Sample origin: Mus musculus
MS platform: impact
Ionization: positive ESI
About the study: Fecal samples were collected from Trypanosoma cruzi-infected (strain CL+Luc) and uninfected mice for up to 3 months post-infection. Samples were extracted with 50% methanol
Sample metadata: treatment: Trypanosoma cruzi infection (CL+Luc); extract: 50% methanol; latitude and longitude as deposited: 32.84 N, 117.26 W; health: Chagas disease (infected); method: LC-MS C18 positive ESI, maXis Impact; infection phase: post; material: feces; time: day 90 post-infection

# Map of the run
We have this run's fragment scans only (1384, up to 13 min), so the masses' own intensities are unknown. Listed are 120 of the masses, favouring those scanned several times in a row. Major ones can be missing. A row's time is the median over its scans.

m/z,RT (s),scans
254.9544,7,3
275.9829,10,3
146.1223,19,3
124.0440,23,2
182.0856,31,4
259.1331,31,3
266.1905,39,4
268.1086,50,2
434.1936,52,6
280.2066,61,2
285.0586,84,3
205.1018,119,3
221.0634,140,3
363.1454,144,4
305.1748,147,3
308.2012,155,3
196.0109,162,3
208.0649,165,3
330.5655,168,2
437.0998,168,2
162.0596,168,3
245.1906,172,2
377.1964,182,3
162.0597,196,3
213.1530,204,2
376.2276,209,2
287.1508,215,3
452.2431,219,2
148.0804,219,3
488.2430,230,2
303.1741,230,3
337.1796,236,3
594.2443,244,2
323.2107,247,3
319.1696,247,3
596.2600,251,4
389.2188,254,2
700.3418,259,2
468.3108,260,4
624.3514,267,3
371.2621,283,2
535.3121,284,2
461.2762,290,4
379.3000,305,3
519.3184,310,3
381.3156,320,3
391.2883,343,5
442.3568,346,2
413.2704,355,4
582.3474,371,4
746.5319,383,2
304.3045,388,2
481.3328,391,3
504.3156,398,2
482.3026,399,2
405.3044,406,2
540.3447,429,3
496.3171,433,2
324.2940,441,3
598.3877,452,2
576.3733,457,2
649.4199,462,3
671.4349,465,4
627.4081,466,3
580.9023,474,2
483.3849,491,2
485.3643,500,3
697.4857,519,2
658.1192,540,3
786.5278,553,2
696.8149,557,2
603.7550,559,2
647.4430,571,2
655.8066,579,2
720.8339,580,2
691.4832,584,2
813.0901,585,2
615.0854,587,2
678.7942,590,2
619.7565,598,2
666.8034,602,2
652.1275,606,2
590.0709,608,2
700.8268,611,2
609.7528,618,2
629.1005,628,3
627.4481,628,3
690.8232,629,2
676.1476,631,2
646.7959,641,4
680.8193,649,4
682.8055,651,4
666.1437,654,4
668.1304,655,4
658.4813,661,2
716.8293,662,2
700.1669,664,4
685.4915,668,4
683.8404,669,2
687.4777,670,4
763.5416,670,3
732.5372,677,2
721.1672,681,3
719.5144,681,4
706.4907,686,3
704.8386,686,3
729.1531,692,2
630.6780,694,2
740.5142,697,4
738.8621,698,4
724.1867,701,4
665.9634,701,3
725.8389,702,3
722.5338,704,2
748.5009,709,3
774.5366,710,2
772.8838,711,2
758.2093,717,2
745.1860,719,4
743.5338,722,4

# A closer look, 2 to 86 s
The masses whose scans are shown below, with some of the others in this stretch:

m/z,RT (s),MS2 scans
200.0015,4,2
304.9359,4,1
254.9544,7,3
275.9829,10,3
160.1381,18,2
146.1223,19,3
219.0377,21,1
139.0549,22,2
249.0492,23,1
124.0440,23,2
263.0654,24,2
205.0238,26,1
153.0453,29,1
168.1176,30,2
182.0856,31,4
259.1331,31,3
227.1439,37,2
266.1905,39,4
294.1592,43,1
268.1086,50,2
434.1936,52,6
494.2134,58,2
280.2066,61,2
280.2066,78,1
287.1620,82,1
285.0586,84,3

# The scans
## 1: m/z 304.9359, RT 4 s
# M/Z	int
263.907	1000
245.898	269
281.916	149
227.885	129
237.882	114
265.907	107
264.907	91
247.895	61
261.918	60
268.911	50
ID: Likely inorganic or metal-containing ion. Confidence 0.80.

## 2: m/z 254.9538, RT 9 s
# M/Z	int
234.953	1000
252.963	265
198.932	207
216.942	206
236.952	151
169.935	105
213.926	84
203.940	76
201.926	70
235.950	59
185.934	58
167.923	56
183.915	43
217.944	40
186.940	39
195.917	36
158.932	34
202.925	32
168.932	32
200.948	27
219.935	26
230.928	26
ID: Likely inorganic or metal-containing ion. Confidence 0.80.

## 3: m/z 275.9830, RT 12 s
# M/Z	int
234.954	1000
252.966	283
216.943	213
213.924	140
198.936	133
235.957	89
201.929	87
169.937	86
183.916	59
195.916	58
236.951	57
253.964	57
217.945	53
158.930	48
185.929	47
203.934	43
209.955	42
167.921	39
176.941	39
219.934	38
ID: Likely inorganic or metal-containing ion. Confidence 0.80.

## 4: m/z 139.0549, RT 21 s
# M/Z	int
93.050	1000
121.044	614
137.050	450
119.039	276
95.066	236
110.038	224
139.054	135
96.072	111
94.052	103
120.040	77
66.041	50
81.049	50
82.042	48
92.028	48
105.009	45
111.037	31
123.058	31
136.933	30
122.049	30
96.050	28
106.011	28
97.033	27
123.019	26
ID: Mass differences fit H2O to 121.044, CO2 to 95.066, CH2O2 to 93.050.

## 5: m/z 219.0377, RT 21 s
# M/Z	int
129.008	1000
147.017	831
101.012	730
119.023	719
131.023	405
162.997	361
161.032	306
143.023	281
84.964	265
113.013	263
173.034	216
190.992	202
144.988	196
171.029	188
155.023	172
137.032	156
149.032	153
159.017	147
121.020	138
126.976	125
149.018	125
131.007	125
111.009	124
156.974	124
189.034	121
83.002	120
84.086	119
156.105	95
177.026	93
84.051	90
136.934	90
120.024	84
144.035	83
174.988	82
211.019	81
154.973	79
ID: Formula candidates: C5H7N4O6+, score 0.15. Mass differences fit C2H4O2 to 159.017.

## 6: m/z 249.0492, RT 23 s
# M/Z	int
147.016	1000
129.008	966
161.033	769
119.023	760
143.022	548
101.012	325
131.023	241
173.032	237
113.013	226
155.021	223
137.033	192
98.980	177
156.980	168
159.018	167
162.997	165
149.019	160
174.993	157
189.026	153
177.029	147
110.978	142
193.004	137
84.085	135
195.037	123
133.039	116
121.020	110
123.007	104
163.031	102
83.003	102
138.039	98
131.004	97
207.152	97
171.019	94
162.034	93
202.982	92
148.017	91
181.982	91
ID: Reads as calcium adduct ion (CaC11H14N2Cl+). Confidence 0.58.

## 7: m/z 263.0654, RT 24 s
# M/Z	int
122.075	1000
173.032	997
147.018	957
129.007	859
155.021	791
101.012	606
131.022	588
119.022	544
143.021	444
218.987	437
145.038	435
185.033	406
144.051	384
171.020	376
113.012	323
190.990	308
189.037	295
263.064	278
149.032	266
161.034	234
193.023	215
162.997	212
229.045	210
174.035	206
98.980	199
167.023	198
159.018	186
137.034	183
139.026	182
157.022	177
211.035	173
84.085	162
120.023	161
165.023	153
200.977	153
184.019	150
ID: Mass differences fit C5H8O4 to 131.022, C6H10O5 to 101.012.

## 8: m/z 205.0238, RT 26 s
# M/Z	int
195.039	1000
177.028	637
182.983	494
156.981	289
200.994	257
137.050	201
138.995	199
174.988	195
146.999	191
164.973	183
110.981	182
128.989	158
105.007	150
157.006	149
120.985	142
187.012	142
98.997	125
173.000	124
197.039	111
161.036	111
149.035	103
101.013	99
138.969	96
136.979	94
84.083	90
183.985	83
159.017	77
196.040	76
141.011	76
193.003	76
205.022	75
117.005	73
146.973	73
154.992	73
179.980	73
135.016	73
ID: Reads as iron adduct ion (FeC6H15NOS+). A better scan would help confirm this. Confidence 0.92.

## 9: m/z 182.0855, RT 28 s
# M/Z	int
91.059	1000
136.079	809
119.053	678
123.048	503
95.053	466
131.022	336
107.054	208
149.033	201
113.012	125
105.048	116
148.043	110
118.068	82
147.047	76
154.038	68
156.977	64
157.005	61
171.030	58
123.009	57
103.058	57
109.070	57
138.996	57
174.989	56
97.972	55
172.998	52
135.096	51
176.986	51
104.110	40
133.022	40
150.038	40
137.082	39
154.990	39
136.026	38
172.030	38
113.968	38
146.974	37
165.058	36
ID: Formula candidates: C6H16NO3S+, score 0.84. Top candidate: [M+H]+ of C6H15NO3S. Mass differences fit C2H5NO2 to 107.054.

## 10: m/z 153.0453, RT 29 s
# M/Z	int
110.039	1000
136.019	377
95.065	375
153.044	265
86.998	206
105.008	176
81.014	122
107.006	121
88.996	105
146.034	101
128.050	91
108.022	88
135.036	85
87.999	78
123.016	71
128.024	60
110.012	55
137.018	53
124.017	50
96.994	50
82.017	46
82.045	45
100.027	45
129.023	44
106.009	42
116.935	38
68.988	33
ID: Tentative composition C10H5N2+. Possibly formed in the source. Much of the strong signal is not assigned to this ion.

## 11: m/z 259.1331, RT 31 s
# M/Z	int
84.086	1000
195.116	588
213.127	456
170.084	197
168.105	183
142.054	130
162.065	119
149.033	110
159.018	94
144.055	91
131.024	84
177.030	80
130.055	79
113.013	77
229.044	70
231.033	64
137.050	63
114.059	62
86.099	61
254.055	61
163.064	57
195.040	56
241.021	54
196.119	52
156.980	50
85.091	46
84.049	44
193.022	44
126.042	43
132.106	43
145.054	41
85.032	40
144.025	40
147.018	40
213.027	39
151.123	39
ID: Mass differences fit CH2O2 to 213.127, CH2O2 + H2O to 195.116.

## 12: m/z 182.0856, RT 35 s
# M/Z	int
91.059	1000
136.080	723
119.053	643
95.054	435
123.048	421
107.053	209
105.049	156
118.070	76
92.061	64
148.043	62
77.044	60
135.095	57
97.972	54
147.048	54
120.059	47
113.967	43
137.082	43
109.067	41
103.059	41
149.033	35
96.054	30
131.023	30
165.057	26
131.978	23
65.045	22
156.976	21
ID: Best formula C6H15NO3S as [M+H]+; not identified further.

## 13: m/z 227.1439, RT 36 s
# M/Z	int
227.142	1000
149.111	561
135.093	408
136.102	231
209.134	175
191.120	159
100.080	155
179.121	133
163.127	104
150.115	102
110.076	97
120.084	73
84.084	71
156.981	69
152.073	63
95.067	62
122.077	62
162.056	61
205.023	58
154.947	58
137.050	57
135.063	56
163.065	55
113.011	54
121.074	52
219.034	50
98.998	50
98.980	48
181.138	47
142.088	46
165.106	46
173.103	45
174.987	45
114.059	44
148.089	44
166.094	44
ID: Mass differences fit H2O to 209.134, CH2O2 + H2O to 163.127.

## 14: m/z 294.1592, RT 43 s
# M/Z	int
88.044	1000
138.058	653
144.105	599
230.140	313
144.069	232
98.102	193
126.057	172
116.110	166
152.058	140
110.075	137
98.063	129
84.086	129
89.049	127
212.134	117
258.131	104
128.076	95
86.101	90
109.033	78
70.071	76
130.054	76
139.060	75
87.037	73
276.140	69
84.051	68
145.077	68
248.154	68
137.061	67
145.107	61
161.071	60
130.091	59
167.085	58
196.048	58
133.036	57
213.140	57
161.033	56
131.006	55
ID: Tentative composition C12H24NO7+. A better scan would help confirm this. Much of the strong signal is not assigned to this ion.

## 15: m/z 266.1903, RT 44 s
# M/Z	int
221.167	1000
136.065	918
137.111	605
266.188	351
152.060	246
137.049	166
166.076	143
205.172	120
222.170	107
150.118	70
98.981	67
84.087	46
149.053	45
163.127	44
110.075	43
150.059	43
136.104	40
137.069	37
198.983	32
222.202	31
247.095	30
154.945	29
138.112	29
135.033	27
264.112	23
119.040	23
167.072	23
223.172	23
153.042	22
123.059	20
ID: Formula candidates: C12H29NO3P+, score 0.15. Mass differences fit CH3NO to 221.167.

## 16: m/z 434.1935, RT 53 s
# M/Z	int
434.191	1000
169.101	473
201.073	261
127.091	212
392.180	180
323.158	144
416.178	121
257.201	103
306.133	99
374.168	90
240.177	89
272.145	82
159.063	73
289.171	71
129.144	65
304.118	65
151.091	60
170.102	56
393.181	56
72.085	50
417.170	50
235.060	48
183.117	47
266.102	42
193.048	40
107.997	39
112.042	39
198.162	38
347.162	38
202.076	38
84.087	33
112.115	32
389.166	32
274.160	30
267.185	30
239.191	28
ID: Ion C17H32N5O4S2+, likely [M+H]+ of C17H31N5O4S2; structure open. A better scan would help confirm this. Confidence 0.72.

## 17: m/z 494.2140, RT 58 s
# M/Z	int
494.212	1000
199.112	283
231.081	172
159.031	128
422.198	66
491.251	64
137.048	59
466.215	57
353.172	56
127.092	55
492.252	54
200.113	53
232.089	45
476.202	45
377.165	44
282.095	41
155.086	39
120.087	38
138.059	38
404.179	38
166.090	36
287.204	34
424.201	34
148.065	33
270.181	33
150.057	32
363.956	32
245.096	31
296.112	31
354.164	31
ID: Level 4: C25H25F2N7O2 | [M+H]+.

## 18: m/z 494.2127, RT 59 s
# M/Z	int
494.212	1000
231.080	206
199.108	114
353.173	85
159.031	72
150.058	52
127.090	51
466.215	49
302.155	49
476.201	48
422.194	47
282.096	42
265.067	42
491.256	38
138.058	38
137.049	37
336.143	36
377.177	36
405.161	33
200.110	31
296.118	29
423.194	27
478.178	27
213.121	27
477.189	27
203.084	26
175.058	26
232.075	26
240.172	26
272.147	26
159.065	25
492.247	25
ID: Formula candidates: C24H30F2N3O6+, score 0.18. Mass differences fit NH3 to 477.189, H2O to 476.201, CO to 466.215.

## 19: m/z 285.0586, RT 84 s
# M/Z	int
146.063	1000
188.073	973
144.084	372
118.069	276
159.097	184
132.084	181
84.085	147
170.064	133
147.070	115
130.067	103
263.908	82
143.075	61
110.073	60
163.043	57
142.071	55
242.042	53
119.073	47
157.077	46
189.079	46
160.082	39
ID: The ion is C11H13N2O5S+.

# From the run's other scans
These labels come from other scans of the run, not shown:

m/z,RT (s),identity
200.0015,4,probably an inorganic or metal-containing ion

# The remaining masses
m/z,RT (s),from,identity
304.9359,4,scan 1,probably an inorganic or metal-containing ion
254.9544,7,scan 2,probably an inorganic or metal-containing ion
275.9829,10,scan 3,probably an inorganic or metal-containing ion
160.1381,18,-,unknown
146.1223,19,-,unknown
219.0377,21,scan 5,unknown
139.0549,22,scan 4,unknown
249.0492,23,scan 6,probably a calcium adduct ion
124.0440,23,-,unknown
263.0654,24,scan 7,unknown
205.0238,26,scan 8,probably an iron adduct ion
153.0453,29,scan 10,tentatively C10H5N2+ (the spectrum may be mixed)
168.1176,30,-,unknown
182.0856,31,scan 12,probably C6H15NO3S [M+H]+
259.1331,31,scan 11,unknown
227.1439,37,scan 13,unknown
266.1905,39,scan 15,unknown
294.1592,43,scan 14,tentatively C12H24NO7+ (the spectrum may be mixed)
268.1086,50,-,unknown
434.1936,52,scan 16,probably C17H31N5O4S2 [M+H]+
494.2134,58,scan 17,probably C25H25F2N7O2 [M+H]+
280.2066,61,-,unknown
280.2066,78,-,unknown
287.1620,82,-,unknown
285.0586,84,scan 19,probably C11H13N2O5S+